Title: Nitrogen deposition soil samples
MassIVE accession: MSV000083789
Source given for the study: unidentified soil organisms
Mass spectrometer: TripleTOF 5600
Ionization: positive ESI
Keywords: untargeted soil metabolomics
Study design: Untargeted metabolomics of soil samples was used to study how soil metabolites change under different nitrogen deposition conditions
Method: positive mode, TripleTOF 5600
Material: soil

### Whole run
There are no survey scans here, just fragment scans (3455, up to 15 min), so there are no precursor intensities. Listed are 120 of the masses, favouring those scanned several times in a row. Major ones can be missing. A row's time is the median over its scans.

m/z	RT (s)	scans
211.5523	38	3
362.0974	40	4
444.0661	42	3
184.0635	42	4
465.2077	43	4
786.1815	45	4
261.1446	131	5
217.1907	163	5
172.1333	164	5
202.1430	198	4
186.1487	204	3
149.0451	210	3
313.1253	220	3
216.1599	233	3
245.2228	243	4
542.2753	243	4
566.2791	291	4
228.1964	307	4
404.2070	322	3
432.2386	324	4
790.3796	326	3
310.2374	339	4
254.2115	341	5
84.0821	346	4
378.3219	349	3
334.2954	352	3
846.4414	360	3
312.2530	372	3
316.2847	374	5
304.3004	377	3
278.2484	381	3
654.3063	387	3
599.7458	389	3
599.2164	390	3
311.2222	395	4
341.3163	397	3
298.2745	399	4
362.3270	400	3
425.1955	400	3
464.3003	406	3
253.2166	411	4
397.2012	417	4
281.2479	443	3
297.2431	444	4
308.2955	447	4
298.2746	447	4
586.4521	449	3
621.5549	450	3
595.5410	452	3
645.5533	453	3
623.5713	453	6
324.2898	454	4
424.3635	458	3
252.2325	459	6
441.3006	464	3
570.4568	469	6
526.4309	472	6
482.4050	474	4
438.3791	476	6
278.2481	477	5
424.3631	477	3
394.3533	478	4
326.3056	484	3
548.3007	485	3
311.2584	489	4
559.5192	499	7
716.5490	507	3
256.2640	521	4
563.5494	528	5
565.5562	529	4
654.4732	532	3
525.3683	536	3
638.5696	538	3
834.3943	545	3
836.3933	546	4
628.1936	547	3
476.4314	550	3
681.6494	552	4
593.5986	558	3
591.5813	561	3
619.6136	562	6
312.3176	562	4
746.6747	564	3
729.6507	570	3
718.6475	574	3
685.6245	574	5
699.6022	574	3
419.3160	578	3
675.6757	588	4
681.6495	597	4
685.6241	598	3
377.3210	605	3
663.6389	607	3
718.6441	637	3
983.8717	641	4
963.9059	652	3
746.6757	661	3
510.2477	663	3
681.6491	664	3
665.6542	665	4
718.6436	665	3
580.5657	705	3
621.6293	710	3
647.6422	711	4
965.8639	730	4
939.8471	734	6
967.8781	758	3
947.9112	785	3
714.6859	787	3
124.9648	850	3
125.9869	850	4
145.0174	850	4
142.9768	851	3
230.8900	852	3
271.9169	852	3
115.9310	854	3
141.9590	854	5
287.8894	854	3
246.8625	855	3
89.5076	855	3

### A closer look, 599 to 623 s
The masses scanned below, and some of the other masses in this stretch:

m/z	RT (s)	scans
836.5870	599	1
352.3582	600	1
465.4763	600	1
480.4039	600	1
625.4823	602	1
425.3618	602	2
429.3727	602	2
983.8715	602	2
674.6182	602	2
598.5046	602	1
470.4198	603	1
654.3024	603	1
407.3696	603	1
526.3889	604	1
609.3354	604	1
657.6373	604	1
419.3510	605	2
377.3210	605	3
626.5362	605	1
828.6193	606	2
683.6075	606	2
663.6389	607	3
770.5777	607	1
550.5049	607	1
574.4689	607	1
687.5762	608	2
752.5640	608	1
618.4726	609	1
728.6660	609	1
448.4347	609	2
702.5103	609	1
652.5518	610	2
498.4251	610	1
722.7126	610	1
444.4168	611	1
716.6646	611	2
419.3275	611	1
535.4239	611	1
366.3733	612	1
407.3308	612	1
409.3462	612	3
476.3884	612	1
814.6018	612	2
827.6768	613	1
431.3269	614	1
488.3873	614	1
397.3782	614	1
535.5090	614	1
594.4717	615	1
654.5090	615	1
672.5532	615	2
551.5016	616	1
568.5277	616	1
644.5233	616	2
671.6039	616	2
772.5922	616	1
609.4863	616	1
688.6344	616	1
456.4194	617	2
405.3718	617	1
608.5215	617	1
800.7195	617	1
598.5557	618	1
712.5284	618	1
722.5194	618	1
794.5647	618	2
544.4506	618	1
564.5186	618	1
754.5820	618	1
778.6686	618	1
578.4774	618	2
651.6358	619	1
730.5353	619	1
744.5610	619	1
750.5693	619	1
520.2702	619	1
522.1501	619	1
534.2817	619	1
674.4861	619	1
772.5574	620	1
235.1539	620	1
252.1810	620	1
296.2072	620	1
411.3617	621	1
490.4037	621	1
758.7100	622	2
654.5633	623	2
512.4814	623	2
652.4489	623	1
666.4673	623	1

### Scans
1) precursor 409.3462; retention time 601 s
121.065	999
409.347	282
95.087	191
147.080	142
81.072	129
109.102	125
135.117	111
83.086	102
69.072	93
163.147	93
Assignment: Ion C29H45O+, likely [M+H]+ of C29H44O; structure open. Estimated probability 0.91.
Candidates for C29H44O [M+H]+, with the chance of each:
- C=C(C)C(CC)CCC(C)C1CCC2C3CCC4=CC(=O)C=CC4(C)C3CCC12C (in silico): 0.14
- none of these: 0.86
Peak assignments:
- 83.086: C6H11+
- 95.087: C7H11+
- 109.102: C8H13+
- 121.065: C8H9O+
- 135.117: C10H15+
- 147.080: C10H11O+
- 163.147: C12H19+
- 409.347: C29H45O+ precursor

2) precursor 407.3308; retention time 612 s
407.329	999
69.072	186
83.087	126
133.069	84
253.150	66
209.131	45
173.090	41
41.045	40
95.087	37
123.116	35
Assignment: Unknown.

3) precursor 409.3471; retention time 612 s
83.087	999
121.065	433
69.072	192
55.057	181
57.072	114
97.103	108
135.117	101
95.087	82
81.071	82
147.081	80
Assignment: [M+H]+ of C29H44O; best candidate, uncertain: CCC(C=CC(C)C1CCC2C3CCC4=CC(=O)C=CC4(C)C3CCC12C)C(C)C. Estimated probability 0.58.
Candidates for C29H44O [M+H]+, with the chance of each:
- CCC(C=CC(C)C1CCC2C3CCC4=CC(=O)C=CC4(C)C3CCC12C)C(C)C: 0.58
- CCC(C=CC(C)C1CCC2C3CC(=O)C4=CC=CCC4(C)C3CCC12C)C(C)C: 0.06
- CCC(C=CC(C)C1CCC2C3CCC4=CC=CC(=O)C4(C)C3CCC12C)C(C)C: 0.05
- none of these: 0.31
Peak assignments:
- 81.071: C6H9+
- 83.087: C6H11+
- 95.087: C7H11+
- 97.103: C7H13+
- 121.065: C8H9O+
- 135.117: C10H15+
- 147.081: C10H11O+

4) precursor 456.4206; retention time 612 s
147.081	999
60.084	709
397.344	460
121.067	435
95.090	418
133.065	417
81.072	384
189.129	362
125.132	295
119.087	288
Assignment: Ion formula C31H54NO+; adduct and structure open. A better scan would help confirm this.

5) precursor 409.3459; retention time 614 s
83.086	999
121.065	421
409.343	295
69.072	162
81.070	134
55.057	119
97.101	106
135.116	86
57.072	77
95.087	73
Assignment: [M+H]+ of C29H44O; best candidate, uncertain: CCC(C=CC(C)C1CCC2C3CCC4=CC(=O)C=CC4(C)C3CCC12C)C(C)C. Estimated probability 0.58.
Candidates for C29H44O [M+H]+, with the chance of each:
- CCC(C=CC(C)C1CCC2C3CCC4=CC(=O)C=CC4(C)C3CCC12C)C(C)C: 0.58
- CCC(C=CC(C)C1CCC2C3CC(=O)C4=CC=CCC4(C)C3CCC12C)C(C)C: 0.06
- CCC(C=CC(C)C1CCC2C3CCC4=CC=CC(=O)C4(C)C3CCC12C)C(C)C: 0.05
- none of these: 0.31
Peak assignments:
- 81.070: C6H9+
- 83.086: C6H11+
- 95.087: C7H11+
- 97.101: C7H13+
- 121.065: C8H9O+
- 135.116: C10H15+
- 409.343: C29H45O+ precursor

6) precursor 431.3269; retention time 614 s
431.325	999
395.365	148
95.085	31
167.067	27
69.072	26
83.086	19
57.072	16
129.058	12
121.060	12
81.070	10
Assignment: Elutes with scan 3, and the two masses fit one molecule, C29H44O, as [M+H]+ there and [M+Na]+ here. That would make the ion C29H44NaO+.

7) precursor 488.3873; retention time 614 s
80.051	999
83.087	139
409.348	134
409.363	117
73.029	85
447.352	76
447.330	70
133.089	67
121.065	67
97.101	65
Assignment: Best ion formula, uncertain: C34H50NO+. Estimated probability 0.80.
Peak assignments:
- 80.051: C5H6N+
- 83.087: C6H11+
- 97.101: C7H13+
- 121.065: C8H9O+
- 409.348: C29H45O+ loss of C5H5N

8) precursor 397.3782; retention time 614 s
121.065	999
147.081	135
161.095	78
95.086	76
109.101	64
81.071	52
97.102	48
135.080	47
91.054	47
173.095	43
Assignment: Candidate ion formulas, none certain: C24H49N2O2+ 0.34. Low-mass fragments fit 95.086 C7H11+, 81.071 C6H9+.

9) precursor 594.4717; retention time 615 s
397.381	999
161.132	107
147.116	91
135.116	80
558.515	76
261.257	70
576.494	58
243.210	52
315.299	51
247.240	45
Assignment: Likely Daucosterol, CCC(CCC(C)C1CCC2C3CC=C4CC(OC5OC(CO)C(O)C(O)C5O)CCC4(C)C3CCC12C)C(C)C or a close isomer (C35H60O6, [M+NH4]+). Estimated probability 0.85. Class: Steroids and steroid derivatives.
Candidates for C35H60O6 [M+NH4]+, with the chance of each:
- Daucosterol, CCC(CCC(C)C1CCC2C3CC=C4CC(OC5OC(CO)C(O)C(O)C5O)CCC4(C)C3CCC12C)C(C)C: 0.44
- CCC(CCC(C)C1CCC2C3CC=C4CC(OC5C(O)C(O)OC(CO)C5O)CCC4(C)C3CCC12C)C(C)C: 0.05
- CCC(CCC(C)C1CCC2(C)C3CC=C4CC(OC5OC(CO)C(O)C(O)C5O)CCC4C3CCC12C)C(C)C: 0.04
- none of these: 0.47
Peak assignments:
- 135.116: C10H15+
- 147.116: C11H15+
- 161.132: C12H17+
- 243.210: C18H27+
- 261.257: C19H33+
- 397.381: C29H49+ loss of C6H15NO6

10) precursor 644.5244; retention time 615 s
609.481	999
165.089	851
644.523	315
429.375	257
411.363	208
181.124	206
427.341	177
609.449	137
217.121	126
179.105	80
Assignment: Ion C40H70NO5+, likely [M+NH4]+ of C40H66O5; structure open.

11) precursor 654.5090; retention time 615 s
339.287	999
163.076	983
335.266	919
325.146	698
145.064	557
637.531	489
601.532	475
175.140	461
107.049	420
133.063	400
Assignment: Best ion formula, uncertain: C41H68NO5+. A better scan would help confirm this.

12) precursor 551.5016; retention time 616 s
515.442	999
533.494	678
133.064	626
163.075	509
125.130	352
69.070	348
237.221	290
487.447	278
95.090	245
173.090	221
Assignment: Best ion formula, uncertain: C35H67O4+.

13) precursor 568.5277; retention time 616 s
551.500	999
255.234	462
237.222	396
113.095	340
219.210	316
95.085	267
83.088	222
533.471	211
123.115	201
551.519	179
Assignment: Best ion formula, uncertain: C35H70NO4+. Estimated probability 0.69.
Candidates for C35H66O4 [M+NH4]+, with the chance of each:
- 2-[(Z)-octadec-9-enoyl]oxyheptadecanoic acid, CCCCCCCCC=CCCCCCCCC(=O)OC(CCCCCCCCCCCCCCC)C(=O)O: 0.09
- 2-[(Z)-pentadec-10-enoyl]oxyicosanoic acid, CCCCC=CCCCCCCCCC(=O)OC(CCCCCCCCCCCCCCCCCC)C(=O)O: 0.06
- 2-[(Z)-icos-11-enoyl]oxypentadecanoic acid, CCCCCCCCC=CCCCCCCCCCC(=O)OC(CCCCCCCCCCCCC)C(=O)O: 0.06
- 2-[(Z)-heptadec-10-enoyl]oxyoctadecanoic acid, CCCCCCC=CCCCCCCCCC(=O)OC(CCCCCCCCCCCCCCCC)C(=O)O: 0.05
- 3-[(Z)-nonadec-10-enoyl]oxyhexadecanoic acid, CCCCCCCCC=CCCCCCCCCC(=O)OC(CCCCCCCCCCCCC)CC(=O)O: 0.04
- none of these: 0.70
Peak assignments:
- 95.085: C7H11+
- 219.210: C16H27+
- 237.222: C16H29O+
- 255.234: C16H31O2+
- 551.500: C35H67O4+ loss of NH3

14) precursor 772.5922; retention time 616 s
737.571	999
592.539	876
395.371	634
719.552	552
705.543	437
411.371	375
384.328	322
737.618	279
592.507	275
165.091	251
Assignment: Best ion formula, uncertain: C43H82NO10+. Estimated probability 0.58.
Peak assignments:
- 165.091: C10H13O2+
- 384.328: C26H42NO+
- 395.371: C29H47+
- 592.507: C40H66NO2+
- 719.552: C43H75O8+ loss of 2 H2O + NH3

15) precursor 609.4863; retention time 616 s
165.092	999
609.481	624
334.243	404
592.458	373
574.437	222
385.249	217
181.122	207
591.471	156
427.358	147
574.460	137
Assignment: Comes out with scan 10, and together they fit one molecule, C40H66O5, as [M+NH4]+ there and [M+H-H2O]+ here. Without that clue: Best ion formula, uncertain: C35H65N2O6+. Estimated probability 0.57.
Peak assignments:
- 165.092: C10H13O2+
- 181.122: C11H17O2+
- 427.358: C24H47N2O4+ loss of C11H18O2
- 591.471: C35H63N2O5+ loss of H2O
- 592.458: C35H62NO6+ loss of NH3
- 609.481: C35H65N2O6+ precursor

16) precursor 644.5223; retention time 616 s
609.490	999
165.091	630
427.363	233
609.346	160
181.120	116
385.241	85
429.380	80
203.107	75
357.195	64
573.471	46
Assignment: Ion formula C40H70NO5+; adduct and structure open. Estimated probability 0.95. Class: Prenol lipids.
Peak assignments:
- 165.091: C10H13O2+
- 203.107: C13H15O2+
- 573.471: C40H61O2+
- 609.490: C40H65O4+ loss of H2O + NH3

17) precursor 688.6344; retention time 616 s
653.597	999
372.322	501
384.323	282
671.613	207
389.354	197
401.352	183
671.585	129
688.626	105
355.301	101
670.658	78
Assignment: Losses from the precursor: NH3 to 671.613, H2O + NH3 to 653.597.

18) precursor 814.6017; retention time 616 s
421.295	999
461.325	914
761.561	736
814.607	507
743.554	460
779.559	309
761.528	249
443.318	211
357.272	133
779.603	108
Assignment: Unknown.

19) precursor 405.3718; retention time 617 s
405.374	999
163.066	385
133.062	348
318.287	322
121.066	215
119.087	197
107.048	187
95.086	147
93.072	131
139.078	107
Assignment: Low-mass fragments fit 121.066 C8H9O+, 119.087 C9H11+, 95.086 C7H11+.

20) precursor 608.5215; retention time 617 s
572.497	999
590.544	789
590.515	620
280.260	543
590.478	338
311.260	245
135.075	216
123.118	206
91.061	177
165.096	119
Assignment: Losses from the precursor: H2O to 590.515. Low-mass fragments fit 123.118 C9H15+.

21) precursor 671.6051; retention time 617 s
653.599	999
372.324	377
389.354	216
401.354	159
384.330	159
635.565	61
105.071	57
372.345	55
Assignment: Losses from the precursor: H2O to 653.599. Low-mass fragments fit 105.071 C8H9+.

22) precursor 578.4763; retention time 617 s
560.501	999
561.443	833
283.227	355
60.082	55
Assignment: Ion formula C35H64NO5+; adduct and structure open. A better scan would help confirm this.

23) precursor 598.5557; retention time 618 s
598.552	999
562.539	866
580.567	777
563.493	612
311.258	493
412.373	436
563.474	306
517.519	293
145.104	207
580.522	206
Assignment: Losses from the precursor: 2 H2O to 562.539.

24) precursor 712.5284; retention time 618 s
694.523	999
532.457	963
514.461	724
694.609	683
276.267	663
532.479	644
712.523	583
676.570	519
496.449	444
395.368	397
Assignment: Best ion formula, uncertain: C40H75NO7P+. Another ion of the same compound would help confirm this. Estimated probability 0.71.
Peak assignments:
- 276.267: C19H34N+
- 395.368: C29H47+
- 514.461: C34H60NO2+ loss of C6H15O5P
- 694.523: C40H73NO6P+ loss of H2O
- 712.523: C40H75NO7P+ precursor

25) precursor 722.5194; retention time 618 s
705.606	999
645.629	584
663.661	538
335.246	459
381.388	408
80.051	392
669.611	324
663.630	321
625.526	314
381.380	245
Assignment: Best ion formula, uncertain: C39H73NNaO9+. Another ion of the same compound would help confirm this.

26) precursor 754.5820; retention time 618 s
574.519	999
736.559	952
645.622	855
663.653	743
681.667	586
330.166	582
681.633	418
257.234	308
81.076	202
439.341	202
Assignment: Tentatively the lipid HexCer 37:3;O3 (C43H79NO9, [M+H]+).

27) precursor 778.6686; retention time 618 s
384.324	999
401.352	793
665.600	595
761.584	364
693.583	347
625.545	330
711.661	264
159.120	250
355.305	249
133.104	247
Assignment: Not annotated.

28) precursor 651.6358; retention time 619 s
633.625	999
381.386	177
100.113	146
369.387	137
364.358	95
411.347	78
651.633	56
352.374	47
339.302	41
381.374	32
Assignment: Ion C41H83N2O3+, likely [M+H]+ of C41H82N2O3; structure open. Estimated probability 0.92. Class: Fatty Acyls.
Peak assignments:
- 100.113: C6H14N+
- 339.302: C20H39N2O2+
- 364.358: C24H46NO+
- 369.387: C23H49N2O+
- 381.386: C24H49N2O+
- 633.625: C41H81N2O2+ loss of H2O
- 651.633: C41H83N2O3+ precursor

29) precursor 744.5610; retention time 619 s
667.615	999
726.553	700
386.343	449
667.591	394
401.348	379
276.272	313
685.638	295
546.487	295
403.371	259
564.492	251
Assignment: Best ion formula, uncertain: C41H78NO10+.

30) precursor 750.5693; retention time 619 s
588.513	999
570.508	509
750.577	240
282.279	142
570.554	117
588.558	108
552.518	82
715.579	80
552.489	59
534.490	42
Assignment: Tentatively the lipid HexCer 34:0;O5 (C40H79NO11, [M+H]+). Estimated probability 0.78.
Peak assignments:
- 282.279: C18H36NO+
- 552.518: C38H66NO+
- 570.508: C34H68NO5+ loss of C6H12O6
- 588.558: C35H74NO5+ loss of C5H6O6
- 750.577: C40H80NO11+ precursor

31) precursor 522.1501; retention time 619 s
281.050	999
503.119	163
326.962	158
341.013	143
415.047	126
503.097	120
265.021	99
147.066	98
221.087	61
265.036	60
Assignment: Likely siloxane background ion. Estimated probability 0.95.

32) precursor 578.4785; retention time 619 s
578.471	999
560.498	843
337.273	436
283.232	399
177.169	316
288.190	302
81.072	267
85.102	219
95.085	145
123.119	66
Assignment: Low-mass fragments fit 123.119 C9H15+, 85.102 C6H13+.

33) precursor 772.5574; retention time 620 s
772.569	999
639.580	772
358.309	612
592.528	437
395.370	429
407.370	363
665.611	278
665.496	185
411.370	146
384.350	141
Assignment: Comes out with scan 30, and together they fit one molecule, C40H79NO11, as [M+H]+ there and [M+Na]+ here. Tentatively the lipid HexCer 34:0;O5 (C40H79NO11, [M+Na]+). Another ion of the same compound would help confirm this. Estimated probability 0.74.
Peak assignments:
- 384.350: C23H46NO3+
- 395.370: C29H47+
- 407.370: C30H47+

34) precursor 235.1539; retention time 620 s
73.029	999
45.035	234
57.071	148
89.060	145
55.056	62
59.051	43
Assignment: Ion C11H23O5+, likely [M+H]+ of C11H22O5; structure open. Estimated probability 0.99. Class: Carboxylic acids and derivatives.
Candidates for C11H22O5 [M+H]+, with the chance of each:
- 2-[2-(2-butoxyethoxy)ethoxy]ethyl formate, CCCCOCCOCCOCCOC=O: 0.23
- none of these: 0.77
Peak assignments:
- 57.071: C4H9+ loss of C7H14O5
- 73.029: C3H5O2+ loss of C8H18O3
- 89.060: C4H9O2+ loss of C7H14O3

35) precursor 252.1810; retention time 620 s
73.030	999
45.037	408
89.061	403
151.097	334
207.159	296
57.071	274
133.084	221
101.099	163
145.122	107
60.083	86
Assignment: [M+NH4]+ of C11H22O5; best candidate, uncertain: 2-[2-(2-butoxyethoxy)ethoxy]ethyl formate, CCCCOCCOCCOCCOC=O. Estimated probability 0.52.
Candidates for C11H22O5 [M+NH4]+, with the chance of each:
- 2-[2-(2-butoxyethoxy)ethoxy]ethyl formate, CCCCOCCOCCOCCOC=O: 0.52
- none of these: 0.48
Peak assignments:
- 57.071: C4H9+ loss of C7H17NO5
- 73.030: C3H5O2+
- 89.061: C4H9O2+ loss of C7H17NO3
- 145.122: C8H17O2+ loss of C3H9NO3
- 151.097: C6H15O4+ loss of C5H11NO
- 207.159: C10H23O4+ loss of CH3NO

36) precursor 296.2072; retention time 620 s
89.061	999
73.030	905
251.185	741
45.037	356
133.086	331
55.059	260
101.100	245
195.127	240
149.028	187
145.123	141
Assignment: Ion formula C13H30NO6+; adduct and structure open. Estimated probability 0.93.
Peak assignments:
- 73.030: C3H5O2+
- 89.061: C4H9O2+
- 133.086: C6H13O3+ loss of C7H17NO3
- 145.123: C8H17O2+ loss of C5H13NO4
- 251.185: C12H27O5+ loss of CH3NO

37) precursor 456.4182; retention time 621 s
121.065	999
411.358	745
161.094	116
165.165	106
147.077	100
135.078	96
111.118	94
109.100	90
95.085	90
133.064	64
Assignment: Best ion formula, uncertain: C31H54NO+. A better scan would help confirm this. Estimated probability 0.79.
Peak assignments:
- 95.085: C7H11+
- 111.118: C8H15+
- 121.065: C8H9O+
- 133.064: C9H9O+
- 165.165: C12H21+

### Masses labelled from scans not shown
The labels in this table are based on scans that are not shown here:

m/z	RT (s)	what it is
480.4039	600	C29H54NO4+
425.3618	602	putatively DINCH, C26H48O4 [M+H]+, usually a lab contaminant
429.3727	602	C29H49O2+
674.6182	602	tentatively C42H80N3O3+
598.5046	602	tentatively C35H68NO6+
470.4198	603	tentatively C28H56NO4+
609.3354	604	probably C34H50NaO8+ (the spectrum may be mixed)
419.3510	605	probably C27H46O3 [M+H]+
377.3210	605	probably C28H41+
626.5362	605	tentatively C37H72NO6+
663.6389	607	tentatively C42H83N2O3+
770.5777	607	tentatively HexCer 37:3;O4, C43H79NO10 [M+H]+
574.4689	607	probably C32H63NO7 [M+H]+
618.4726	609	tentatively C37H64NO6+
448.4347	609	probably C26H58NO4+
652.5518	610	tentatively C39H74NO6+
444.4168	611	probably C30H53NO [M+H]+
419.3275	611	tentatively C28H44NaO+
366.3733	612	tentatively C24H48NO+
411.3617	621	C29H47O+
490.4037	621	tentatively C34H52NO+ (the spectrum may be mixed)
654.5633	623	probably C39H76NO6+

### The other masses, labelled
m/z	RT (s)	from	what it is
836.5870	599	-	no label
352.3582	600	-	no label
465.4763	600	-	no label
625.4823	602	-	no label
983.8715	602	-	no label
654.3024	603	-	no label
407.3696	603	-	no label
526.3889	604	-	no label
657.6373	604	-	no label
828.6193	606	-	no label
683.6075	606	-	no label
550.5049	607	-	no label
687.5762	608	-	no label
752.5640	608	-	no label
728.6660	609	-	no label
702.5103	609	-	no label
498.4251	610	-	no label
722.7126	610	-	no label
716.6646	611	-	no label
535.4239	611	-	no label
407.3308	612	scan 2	no label
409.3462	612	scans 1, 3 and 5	tentatively CCC(C=CC(C)C1CCC2C3CCC4=CC(=O)C=CC4(C)C3CCC12C)C(C)C, C29H44O [M+H]+
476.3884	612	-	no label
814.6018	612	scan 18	no label
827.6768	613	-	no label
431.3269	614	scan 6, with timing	probably [M+Na]+ of the molecule that gives 409.3462 (C29H44O)
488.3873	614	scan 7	tentatively C34H50NO+
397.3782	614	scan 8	no label
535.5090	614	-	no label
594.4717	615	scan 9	likely Daucosterol or an isomer, C35H60O6 [M+NH4]+
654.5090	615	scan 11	tentatively C41H68NO5+
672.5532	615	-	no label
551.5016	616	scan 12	tentatively C35H67O4+
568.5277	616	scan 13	tentatively C35H70NO4+
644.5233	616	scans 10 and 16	probably C40H66O5 [M+NH4]+
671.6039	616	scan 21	no label
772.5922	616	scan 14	tentatively C43H82NO10+
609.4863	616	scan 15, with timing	tentatively C35H65N2O6+, though it may just be [M+H-H2O]+ of the molecule that gives 644.5233 (C40H66O5)
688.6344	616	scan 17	no label
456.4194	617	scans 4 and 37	probably C31H54NO+
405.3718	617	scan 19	no label
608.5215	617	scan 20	no label
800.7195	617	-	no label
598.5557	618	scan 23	no label
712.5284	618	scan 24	tentatively C40H75NO7P+
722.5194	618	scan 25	tentatively C39H73NNaO9+
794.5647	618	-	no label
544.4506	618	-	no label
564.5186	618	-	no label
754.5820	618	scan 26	tentatively HexCer 37:3;O3, C43H79NO9 [M+H]+
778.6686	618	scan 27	no label
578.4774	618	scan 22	probably C35H64NO5+
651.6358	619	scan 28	probably C41H82N2O3 [M+H]+
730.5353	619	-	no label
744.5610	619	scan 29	tentatively C41H78NO10+
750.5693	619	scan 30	tentatively HexCer 34:0;O5, C40H79NO11 [M+H]+
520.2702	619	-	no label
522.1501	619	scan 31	probably a siloxane background ion
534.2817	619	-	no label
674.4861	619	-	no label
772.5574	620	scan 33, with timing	probably [M+Na]+ of the molecule that gives 750.5693 (tentatively HexCer 34:0;O5)
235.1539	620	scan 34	probably C11H22O5 [M+H]+
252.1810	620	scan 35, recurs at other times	tentatively 2-[2-(2-butoxyethoxy)ethoxy]ethyl formate, C11H22O5 [M+NH4]+, usually a lab contaminant (perhaps background, or a peak's tail)
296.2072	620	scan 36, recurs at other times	C13H30NO6+ (perhaps background, or a peak's tail)
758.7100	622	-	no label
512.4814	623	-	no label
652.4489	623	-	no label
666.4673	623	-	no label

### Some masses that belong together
- At 612 s, 2 masses probably come from one molecule, tentatively CCC(C=CC(C)C1CCC2C3CCC4=CC(=O)C=CC4(C)C3CCC12C)C(C)C (C29H44O): 409.3462 [M+H]+ and 431.3269 [M+Na]+.
- At 619 s, 2 masses probably come from one molecule, tentatively HexCer 34:0;O5 (C40H79NO11): 750.5693 [M+H]+ and 772.5574 [M+Na]+.